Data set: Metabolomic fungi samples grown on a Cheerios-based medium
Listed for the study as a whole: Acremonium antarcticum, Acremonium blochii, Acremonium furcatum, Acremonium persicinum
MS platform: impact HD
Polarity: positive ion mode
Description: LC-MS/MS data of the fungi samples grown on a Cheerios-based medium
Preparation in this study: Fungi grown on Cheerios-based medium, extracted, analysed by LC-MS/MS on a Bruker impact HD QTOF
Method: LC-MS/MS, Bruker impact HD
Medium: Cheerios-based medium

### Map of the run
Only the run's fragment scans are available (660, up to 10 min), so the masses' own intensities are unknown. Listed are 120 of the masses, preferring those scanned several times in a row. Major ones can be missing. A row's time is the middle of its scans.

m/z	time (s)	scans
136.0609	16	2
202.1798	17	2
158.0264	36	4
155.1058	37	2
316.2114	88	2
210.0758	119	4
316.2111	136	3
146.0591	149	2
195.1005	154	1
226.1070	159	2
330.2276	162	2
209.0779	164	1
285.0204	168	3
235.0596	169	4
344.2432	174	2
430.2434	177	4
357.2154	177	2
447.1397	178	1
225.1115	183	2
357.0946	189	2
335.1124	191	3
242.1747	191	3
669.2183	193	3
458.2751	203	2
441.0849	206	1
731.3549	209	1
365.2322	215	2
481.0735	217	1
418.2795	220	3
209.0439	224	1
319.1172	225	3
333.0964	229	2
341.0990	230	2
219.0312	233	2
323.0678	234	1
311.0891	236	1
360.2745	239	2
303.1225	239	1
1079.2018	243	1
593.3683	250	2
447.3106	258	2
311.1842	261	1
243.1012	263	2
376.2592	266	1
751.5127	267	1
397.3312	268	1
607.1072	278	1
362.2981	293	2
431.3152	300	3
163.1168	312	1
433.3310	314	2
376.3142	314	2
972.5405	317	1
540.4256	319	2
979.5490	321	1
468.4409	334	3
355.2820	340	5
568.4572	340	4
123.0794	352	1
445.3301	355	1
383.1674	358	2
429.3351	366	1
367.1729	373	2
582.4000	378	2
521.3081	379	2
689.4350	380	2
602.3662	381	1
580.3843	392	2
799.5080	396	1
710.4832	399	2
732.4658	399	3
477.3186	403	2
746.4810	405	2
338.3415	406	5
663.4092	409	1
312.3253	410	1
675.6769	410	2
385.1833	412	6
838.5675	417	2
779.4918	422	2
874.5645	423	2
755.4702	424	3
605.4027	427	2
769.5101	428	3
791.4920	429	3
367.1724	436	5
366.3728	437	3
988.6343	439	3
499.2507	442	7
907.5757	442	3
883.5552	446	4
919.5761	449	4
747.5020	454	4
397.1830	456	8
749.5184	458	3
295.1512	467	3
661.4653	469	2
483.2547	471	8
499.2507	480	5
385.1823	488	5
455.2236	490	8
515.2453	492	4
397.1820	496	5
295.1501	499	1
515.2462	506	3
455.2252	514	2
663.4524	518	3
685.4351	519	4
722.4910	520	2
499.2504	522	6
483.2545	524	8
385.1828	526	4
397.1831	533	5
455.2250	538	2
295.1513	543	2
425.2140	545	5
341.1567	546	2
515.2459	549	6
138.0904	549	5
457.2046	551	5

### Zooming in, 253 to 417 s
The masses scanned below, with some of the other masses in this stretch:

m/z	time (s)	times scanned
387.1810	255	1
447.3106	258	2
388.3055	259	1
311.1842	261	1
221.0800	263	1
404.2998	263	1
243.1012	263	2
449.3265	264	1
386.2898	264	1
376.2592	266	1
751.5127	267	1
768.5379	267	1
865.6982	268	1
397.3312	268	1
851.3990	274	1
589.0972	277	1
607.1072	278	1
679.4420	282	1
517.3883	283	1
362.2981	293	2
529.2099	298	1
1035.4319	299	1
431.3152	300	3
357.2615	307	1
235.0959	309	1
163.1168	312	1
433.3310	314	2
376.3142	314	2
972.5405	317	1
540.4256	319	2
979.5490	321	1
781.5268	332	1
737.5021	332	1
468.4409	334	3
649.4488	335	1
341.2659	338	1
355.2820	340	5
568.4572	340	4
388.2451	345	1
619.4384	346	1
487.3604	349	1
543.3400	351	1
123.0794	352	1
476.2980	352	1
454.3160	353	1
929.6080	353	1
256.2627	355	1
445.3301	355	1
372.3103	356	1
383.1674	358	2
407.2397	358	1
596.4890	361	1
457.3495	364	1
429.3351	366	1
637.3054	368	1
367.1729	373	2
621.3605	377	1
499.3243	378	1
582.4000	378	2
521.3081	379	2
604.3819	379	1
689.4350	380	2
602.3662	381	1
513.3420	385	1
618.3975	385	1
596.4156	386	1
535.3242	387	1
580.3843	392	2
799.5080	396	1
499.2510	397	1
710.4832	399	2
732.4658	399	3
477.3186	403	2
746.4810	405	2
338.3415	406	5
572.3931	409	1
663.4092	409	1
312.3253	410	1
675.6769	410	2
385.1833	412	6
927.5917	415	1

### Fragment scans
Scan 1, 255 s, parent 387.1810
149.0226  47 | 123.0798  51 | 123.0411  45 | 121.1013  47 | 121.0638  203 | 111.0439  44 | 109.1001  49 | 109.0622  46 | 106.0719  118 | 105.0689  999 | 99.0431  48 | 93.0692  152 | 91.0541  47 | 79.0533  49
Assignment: Ion C22H27O6+, likely [M+H]+ of C22H26O6; structure open. (p = 0.85).
Candidates for C22H26O6 [M+H]+, with the chance of each: Cc1ccc(C2OC3COC(c4ccc(C)cc4)OC3C(C(O)CO)O2)cc1: 51%; Cc1ccc(C2OCC(C3OC(c4ccc(C)cc4)OC3C(O)CO)O2)cc1: 5%; Cc1ccc(C2OCC(C(O)C(O)C3COC(c4ccc(C)cc4)O3)O2)cc1: 4%; other: 40%
Annotated peaks: m/z 149.0226 C8H5O3+; m/z 121.1013 C9H13+; m/z 121.0638 C8H9O+; m/z 111.0439 C6H7O2+; m/z 109.1001 C8H13+; m/z 105.0689 C8H9+; m/z 99.0431 C5H7O2+; m/z 93.0692 C7H9+; m/z 91.0541 C7H7+; m/z 79.0533 C6H7+

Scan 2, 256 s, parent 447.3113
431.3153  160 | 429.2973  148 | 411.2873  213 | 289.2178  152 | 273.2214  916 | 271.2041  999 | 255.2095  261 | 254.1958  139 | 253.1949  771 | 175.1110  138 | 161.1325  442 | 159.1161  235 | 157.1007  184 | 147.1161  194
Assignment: Ion C27H43O5+, likely [M+H]+ of C27H42O5; structure open. (p = 0.85).
Annotated peaks: m/z 429.2973 C27H41O4+ (H2O lost); m/z 411.2873 C27H39O3+ (2 H2O lost); m/z 271.2041 C19H27O+; m/z 255.2095 C19H27+; m/z 253.1949 C19H25+; m/z 175.1110 C12H15O+; m/z 161.1325 C12H17+; m/z 159.1161 C12H15+; m/z 157.1007 C12H13+; m/z 147.1161 C11H15+

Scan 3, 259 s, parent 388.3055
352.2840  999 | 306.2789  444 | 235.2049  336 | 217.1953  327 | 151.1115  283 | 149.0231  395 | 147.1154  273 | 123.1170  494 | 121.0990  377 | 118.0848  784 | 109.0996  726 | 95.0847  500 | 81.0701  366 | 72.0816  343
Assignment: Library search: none. No confident formula. Neutral losses: 2 H2O to 352.2840. Low-mass fragments fit 151.1115 C10H15O+, 147.1154 C11H15+, 95.0847 C7H11+, 81.0701 C6H9+.

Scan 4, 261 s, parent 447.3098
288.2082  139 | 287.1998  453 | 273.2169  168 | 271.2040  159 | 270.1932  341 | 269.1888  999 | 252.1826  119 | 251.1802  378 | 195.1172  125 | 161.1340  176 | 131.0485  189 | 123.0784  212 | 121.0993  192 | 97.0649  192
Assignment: The ion is C27H43O5+. (p = 0.98).
Annotated peaks: m/z 288.2082 C19H28O2+•; m/z 287.1998 C19H27O2+; m/z 271.2040 C19H27O+; m/z 269.1888 C19H25O+; m/z 131.0485 C9H7O+; m/z 97.0649 C6H9O+

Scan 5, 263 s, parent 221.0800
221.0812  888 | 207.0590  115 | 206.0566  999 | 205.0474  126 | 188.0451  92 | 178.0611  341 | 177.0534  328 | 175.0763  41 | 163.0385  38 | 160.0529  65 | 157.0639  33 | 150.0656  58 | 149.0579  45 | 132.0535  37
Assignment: Level 3: C12H12O4 | [M+H]+ | Eugenitin or isomer | COc1cc2oc(C)cc(=O)c2c(O)c1C.
Annotated peaks: m/z 221.0812 C12H13O4+ precursor; m/z 206.0566 C11H10O4+•; m/z 205.0474 C11H9O4+ (CH4 lost); m/z 178.0611 C10H10O3+•; m/z 177.0534 C10H9O3+ (C2H4O lost); m/z 149.0579 C9H9O2+ (C3H4O2 lost)

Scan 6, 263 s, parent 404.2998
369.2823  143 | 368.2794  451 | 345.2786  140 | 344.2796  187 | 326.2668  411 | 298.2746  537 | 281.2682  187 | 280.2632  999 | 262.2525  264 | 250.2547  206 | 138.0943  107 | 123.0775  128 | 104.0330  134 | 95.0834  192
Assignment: Ion formula probably C21H42NO6+. (p = 0.55).
Annotated peaks: m/z 368.2794 C21H38NO4+ (2 H2O lost); m/z 326.2668 C19H36NO3+ (C2H6O3 lost); m/z 280.2632 C18H34NO+; m/z 262.2525 C18H32N+; m/z 104.0330 C3H6NO3+

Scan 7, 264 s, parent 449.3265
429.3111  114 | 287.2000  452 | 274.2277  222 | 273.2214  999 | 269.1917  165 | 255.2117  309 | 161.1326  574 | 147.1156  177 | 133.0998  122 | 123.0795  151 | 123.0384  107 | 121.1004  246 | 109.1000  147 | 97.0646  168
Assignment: Ion C27H45O5+, likely [M+H]+ of C27H44O5; structure open.

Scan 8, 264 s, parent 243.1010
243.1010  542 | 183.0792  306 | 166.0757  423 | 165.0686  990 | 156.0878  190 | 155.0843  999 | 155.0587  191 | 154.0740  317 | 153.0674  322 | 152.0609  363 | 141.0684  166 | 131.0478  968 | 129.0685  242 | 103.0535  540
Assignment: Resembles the [M+H]+ spectrum of Desmethoxyyangonin (COc1cc(C=Cc2ccccc2)oc(=O)c1, m/z 229.0859); the precursor differs by +CH2. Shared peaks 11, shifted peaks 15. Formula C15H14O3, [M+H]+. The scaffold is a hypothesis.
Annotated peaks: m/z 243.1010 C15H15O3+ precursor; m/z 183.0792 C13H11O+ (C2H4O2 lost); m/z 165.0686 C13H9+ (C2H6O3 lost); m/z 155.0843 C12H11+ (C3H4O3 lost); m/z 152.0609 C12H8+•; m/z 141.0684 C11H9+; m/z 131.0478 C9H7O+; m/z 129.0685 C10H9+; m/z 103.0535 C8H7+

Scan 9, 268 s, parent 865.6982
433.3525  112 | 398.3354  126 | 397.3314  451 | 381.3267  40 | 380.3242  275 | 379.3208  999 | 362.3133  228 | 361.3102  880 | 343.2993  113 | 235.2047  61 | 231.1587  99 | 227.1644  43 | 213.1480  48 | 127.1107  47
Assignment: Ion formula probably C48H97O12+. This ion alone may not settle the call.

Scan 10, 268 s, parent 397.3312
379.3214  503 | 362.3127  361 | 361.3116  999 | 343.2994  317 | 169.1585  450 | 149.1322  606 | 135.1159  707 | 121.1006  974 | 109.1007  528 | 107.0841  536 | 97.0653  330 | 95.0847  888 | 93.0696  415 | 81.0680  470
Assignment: The ion is C24H45O4+. (p = 0.99).
Annotated peaks: m/z 343.2994 C24H39O+ (3 H2O lost); m/z 169.1585 C11H21O+; m/z 149.1322 C11H17+; m/z 135.1159 C10H15+; m/z 121.1006 C9H13+; m/z 109.1007 C8H13+; m/z 107.0841 C8H11+; m/z 95.0847 C7H11+; m/z 93.0696 C7H9+

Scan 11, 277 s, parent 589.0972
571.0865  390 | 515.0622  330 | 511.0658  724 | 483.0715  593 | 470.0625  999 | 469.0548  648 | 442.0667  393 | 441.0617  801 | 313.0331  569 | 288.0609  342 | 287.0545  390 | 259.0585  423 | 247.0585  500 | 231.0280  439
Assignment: The ion is C30H21O13+. (p = 0.99). Likely class: Naphthopyrans.
Annotated peaks: m/z 571.0865 C30H19O12+ (H2O lost); m/z 470.0625 C26H14O9+•; m/z 313.0331 C16H9O7+; m/z 288.0609 C15H12O6+•; m/z 287.0545 C15H11O6+; m/z 259.0585 C14H11O5+; m/z 247.0585 C13H11O5+; m/z 231.0280 C12H7O5+

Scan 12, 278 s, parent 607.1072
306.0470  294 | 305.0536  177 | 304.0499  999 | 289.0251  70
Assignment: [M+H]+ of C30H22O14; a weak lead is Xanthoepocin 130120, COC12OC1(C13OC1(OC)C(=O)c1cc4cc(C)oc(=O)c4c(O)c1C3O)C(O)c1c(cc3cc(C)oc(=O)c3c1O)C2=O or something close to it. A better scan would help confirm this. (p = 0.67)

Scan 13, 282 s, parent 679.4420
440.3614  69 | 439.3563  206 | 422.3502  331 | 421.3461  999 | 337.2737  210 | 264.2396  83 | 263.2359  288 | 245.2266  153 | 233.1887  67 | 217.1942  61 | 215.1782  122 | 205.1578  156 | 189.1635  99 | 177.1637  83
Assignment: Ion formula probably C38H63O10+. (p = 0.80).
Annotated peaks: m/z 439.3563 C30H47O2+; m/z 421.3461 C30H45O+; m/z 263.2359 C18H31O+; m/z 233.1887 C16H25O+; m/z 217.1942 C16H25+; m/z 215.1782 C16H23+; m/z 205.1578 C14H21O+; m/z 189.1635 C14H21+; m/z 177.1637 C13H21+

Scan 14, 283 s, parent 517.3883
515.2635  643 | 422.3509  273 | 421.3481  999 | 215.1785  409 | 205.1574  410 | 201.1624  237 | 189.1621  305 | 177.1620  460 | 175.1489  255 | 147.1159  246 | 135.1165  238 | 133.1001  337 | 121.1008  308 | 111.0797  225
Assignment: Ion C32H53O5+, likely [M+H]+ of C32H52O5; structure open. (p = 0.92).
Annotated peaks: m/z 215.1785 C16H23+; m/z 205.1574 C14H21O+; m/z 201.1624 C15H21+; m/z 189.1621 C14H21+; m/z 177.1620 C13H21+; m/z 147.1159 C11H15+; m/z 135.1165 C10H15+; m/z 133.1001 C10H13+; m/z 121.1008 C9H13+; m/z 111.0797 C7H11O+

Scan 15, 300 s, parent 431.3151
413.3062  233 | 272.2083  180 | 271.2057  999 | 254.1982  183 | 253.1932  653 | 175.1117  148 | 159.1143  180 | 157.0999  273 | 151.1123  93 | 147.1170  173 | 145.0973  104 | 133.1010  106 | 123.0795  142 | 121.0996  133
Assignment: The ion is C27H43O4+. A better scan would help confirm this.

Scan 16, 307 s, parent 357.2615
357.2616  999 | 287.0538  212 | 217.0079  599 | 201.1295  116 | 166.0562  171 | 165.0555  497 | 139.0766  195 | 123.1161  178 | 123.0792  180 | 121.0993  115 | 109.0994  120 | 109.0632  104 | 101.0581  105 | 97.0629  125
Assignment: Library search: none. No confident formula. Low-mass fragments fit 123.1161 C9H15+.

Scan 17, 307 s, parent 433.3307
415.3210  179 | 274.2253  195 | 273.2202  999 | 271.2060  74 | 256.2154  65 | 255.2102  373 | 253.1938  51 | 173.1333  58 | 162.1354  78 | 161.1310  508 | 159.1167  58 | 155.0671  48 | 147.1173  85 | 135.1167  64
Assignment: [M+H]+ of C27H44O4; a weak lead is Barbourgenin, CC1C2C(CC3C4CCC5CC(O)CCC5(C)C4CCC32C)OC12CCC(CO)CO2 or something close to it. (p = 0.50).
Annotated peaks: m/z 273.2202 C19H29O+; m/z 255.2102 C19H27+; m/z 161.1310 C12H17+; m/z 159.1167 C12H15+; m/z 135.1167 C10H15+

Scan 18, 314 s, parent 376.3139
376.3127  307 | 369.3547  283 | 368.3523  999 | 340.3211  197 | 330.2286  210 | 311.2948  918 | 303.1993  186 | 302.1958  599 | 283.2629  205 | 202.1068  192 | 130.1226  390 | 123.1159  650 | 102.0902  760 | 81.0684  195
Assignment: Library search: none. No confident formula. Low-mass fragments fit 130.1226 C7H16NO+, 123.1159 C9H15+.

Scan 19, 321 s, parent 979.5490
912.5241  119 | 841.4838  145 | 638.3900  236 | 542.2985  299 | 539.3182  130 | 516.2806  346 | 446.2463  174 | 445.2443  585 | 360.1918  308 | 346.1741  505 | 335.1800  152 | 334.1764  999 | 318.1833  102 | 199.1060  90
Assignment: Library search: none. No confident formula.

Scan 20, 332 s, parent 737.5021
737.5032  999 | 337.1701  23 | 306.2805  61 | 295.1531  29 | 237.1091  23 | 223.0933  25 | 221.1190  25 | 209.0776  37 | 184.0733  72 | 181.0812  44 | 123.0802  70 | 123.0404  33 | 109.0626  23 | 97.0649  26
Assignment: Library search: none. No confident formula. Low-mass fragments fit 97.0649 C6H9O+.

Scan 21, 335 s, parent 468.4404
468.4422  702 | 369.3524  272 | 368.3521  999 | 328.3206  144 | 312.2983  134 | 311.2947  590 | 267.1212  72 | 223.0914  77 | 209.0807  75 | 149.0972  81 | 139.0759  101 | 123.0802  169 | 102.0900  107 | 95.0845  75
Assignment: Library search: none. No confident formula. Low-mass fragments fit 95.0845 C7H11+.

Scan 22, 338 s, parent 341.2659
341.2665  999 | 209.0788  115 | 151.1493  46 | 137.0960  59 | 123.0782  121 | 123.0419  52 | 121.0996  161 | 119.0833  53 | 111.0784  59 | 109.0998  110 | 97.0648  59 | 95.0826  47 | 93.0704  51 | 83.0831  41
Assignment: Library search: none. No confident formula. Low-mass fragments fit 137.0960 C9H13O+, 109.0998 C8H13+, 97.0648 C6H9O+.

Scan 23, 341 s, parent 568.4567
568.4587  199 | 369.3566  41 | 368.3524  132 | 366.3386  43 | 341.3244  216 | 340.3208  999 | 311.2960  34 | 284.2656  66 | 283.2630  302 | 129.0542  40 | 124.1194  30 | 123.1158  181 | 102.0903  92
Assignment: Ion C33H62NO6+, likely [M+H]+ of C33H61NO6; structure open. A better scan would help confirm this. (p = 0.77).
Candidates for C33H61NO6 [M+H]+, with the chance of each: CCCCCCCCCCCCCCCCCC(=O)OCCN1C(C)(C)CC(OC(=O)CCC(=O)O)CC1(C)C (in silico): 15%; other: 85%
Annotated peaks: m/z 568.4587 C33H62NO6+ precursor; m/z 340.3208 C21H42NO2+; m/z 283.2630 C18H35O2+; m/z 123.1158 C9H15+; m/z 102.0903 C5H12NO+

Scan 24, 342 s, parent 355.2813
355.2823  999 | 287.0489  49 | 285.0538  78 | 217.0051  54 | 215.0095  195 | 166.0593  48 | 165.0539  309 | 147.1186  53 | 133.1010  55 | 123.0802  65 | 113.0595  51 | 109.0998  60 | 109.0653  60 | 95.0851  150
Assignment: Ion formula probably C21H39O4+.

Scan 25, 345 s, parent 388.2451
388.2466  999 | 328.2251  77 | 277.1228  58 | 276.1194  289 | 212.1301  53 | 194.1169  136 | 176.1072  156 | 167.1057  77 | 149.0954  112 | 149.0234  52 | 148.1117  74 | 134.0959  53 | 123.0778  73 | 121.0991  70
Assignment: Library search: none. No confident formula. Low-mass fragments fit 149.0954 C10H13O+, 148.1117 C10H14N+, 134.0959 C9H12N+.

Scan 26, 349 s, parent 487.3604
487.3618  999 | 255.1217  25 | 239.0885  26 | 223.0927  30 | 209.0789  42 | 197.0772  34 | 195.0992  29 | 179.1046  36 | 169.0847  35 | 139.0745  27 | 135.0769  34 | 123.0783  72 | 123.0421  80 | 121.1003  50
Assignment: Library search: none. No confident formula. Low-mass fragments fit 121.1003 C9H13+.

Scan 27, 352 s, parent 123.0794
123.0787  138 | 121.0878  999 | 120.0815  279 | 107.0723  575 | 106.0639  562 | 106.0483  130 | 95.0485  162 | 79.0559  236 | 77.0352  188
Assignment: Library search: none. No confident formula. Neutral losses: C2H4 to 95.0485. Low-mass fragments fit 95.0485 C6H7O+.

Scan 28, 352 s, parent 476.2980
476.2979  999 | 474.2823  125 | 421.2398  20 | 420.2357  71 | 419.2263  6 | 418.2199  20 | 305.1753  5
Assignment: Ion formula probably C25H43NNaO6+. A better scan would help confirm this.

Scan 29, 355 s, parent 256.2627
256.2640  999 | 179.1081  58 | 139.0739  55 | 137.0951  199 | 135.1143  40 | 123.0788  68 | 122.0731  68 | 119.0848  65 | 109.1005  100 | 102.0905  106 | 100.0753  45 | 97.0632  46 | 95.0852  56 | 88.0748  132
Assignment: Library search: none. Candidate ion formulas, none certain: C16H34NO+, score 0.52. Top candidate: [M+H]+ of C16H33NO. Assuming C16H34NO+: assigned product ions: 109.1005 C8H13+, 102.0905 C5H12NO+, 100.0753 C5H10NO+, 95.0852 C7H11+, 88.0748 C4H10NO+.

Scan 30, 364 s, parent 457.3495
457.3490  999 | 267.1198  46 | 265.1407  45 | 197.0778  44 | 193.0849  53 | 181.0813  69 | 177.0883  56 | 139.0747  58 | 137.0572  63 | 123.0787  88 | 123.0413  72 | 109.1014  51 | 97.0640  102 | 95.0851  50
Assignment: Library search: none. No confident formula. Low-mass fragments fit 109.1014 C8H13+, 95.0851 C7H11+.

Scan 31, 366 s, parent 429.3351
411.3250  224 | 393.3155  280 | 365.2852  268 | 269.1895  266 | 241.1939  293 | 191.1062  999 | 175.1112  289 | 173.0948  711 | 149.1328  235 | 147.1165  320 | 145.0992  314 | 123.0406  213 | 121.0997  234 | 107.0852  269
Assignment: Ion C28H45O3+, likely [M+H]+ of C28H44O3; structure open. (p = 0.71).
Candidates for C28H44O3 [M+H]+, with the chance of each: Ergosterol peroxide, CC(C)C(C)C=CC(C)C1CCC2C1(C)CCC1C23C=CC2(CC(O)CCC12C)OO3: 23%; 3beta,5alpha-dihydroxyergosta-7,22-dien-6-one, CC(C)C(C)C=CC(C)C1CCC2C3=CC(=O)C4(O)CC(O)CCC4(C)C3CCC21C: 22%; Ananstrep C, CC(C)C(C)C=CC(C)C1CCC2C3=C(CCC21C)C1(C)CCC(O)CC12OC2C3O: 7%; other: 48%
Annotated peaks: m/z 411.3250 C28H43O2+ (H2O lost); m/z 269.1895 C19H25O+; m/z 241.1939 C18H25+; m/z 191.1062 C12H15O2+; m/z 175.1112 C12H15O+; m/z 173.0948 C12H13O+; m/z 147.1165 C11H15+; m/z 121.0997 C9H13+; m/z 107.0852 C8H11+

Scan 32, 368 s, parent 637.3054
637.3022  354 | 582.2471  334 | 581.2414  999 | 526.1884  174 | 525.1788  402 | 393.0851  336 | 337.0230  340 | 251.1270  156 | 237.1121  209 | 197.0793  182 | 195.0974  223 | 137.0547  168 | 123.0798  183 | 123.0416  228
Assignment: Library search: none. No confident formula. Neutral losses: C4H8 to 581.2414.

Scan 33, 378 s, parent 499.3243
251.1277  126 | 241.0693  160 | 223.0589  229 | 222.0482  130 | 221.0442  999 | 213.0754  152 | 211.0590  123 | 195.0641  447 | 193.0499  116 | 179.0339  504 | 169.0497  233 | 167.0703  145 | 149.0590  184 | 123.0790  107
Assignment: Ion formula probably C27H47O8+. This ion alone may not settle the call. (p = 0.60).
Annotated peaks: m/z 251.1277 C14H19O4+; m/z 241.0693 C11H13O6+; m/z 223.0589 C11H11O5+; m/z 221.0442 C11H9O5+; m/z 213.0754 C10H13O5+; m/z 211.0590 C10H11O5+; m/z 195.0641 C10H11O4+; m/z 167.0703 C9H11O3+; m/z 149.0590 C9H9O2+

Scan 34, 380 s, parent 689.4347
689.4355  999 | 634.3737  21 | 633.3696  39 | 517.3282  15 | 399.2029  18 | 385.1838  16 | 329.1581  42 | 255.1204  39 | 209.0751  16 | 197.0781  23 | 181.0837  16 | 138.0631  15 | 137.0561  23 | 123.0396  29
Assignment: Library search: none. No confident formula. Neutral losses: C4H8 to 633.3696.

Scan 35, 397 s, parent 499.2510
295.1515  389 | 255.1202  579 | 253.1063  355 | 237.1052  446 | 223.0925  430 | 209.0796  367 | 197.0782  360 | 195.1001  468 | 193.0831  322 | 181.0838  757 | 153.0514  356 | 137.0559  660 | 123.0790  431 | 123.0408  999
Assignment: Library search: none. No confident formula.

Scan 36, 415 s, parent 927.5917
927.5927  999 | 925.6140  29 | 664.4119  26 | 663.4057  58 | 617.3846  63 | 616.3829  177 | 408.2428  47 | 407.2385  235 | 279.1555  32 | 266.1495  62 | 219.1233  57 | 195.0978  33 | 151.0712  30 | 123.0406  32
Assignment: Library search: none. No confident formula.

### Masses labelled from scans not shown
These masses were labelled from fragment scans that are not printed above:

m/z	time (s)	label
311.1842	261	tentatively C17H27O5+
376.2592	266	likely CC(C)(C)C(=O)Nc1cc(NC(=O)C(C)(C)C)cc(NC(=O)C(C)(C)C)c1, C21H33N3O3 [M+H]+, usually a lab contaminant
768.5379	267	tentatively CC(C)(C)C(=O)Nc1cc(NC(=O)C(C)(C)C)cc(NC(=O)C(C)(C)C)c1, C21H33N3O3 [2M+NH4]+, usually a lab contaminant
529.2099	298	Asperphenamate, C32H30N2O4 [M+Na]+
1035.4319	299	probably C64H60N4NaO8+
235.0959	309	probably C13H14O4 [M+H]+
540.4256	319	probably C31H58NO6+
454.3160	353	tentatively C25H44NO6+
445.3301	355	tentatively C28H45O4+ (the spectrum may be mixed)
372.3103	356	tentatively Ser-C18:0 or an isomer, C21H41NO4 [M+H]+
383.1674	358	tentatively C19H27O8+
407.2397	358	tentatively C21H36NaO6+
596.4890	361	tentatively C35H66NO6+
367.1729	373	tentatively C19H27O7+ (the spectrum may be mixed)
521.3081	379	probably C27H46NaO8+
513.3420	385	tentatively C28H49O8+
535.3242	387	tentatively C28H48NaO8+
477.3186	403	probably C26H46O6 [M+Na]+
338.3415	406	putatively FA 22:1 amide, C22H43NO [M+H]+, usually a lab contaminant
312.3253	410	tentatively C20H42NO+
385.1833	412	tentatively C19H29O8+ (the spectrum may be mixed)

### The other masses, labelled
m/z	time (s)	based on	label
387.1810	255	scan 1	probably C22H26O6 [M+H]+
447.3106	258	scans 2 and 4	probably C27H42O5 [M+H]+
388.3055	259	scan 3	unknown
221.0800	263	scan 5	tentatively Eugenitin or an isomer, C12H12O4 [M+H]+
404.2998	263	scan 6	tentatively C21H42NO6+
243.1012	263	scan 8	probably C15H14O3 [M+H]+
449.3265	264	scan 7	probably C27H44O5 [M+H]+
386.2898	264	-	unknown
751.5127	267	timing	probably [2M+H]+ of the molecule that gives 376.2592 (C21H33N3O3), usually a lab contaminant
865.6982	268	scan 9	tentatively C48H97O12+
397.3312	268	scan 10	C24H45O4+
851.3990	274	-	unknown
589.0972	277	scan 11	C30H21O13+
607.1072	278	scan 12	tentatively Xanthoepocin 130120 or an isomer, C30H22O14 [M+H]+
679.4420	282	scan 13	tentatively C38H63O10+
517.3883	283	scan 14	probably C32H52O5 [M+H]+
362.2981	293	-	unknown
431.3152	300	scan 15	probably C27H43O4+
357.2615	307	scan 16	unknown
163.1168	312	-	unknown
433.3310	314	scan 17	tentatively Barbourgenin or an isomer, C27H44O4 [M+H]+
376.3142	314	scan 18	unknown
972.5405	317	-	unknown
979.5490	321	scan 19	unknown
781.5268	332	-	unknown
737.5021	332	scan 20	unknown
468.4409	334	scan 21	unknown
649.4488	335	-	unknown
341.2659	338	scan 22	unknown
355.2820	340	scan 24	tentatively C21H39O4+
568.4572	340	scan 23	probably C33H61NO6 [M+H]+
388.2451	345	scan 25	unknown
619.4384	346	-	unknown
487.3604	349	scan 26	unknown
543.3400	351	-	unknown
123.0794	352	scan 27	unknown
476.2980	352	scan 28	tentatively C25H43NNaO6+
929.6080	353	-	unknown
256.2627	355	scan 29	unknown
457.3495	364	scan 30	unknown
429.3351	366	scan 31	probably C28H44O3 [M+H]+
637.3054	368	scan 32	unknown
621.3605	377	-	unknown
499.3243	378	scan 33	tentatively C27H47O8+
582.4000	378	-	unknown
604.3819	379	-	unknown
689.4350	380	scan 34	unknown
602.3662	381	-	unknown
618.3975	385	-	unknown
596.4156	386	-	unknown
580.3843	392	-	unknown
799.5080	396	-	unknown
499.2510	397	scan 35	unknown
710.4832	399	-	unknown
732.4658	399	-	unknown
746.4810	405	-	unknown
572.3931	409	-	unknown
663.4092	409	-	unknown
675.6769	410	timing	probably [2M+H]+ of the molecule that gives 338.3415 (putatively FA 22:1 amide), usually a lab contaminant
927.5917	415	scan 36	unknown

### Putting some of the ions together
- At 266 s, 2 masses probably come from one molecule, likely CC(C)(C)C(=O)Nc1cc(NC(=O)C(C)(C)C)cc(NC(=O)C(C)(C)C)c1 (C21H33N3O3), usually a lab contaminant: 376.2592 [M+H]+ and 751.5127 [2M+H]+.
- At 406 s, 2 masses probably come from one molecule, putatively FA 22:1 amide (C22H43NO), usually a lab contaminant: 338.3415 [M+H]+ and 675.6769 [2M+H]+.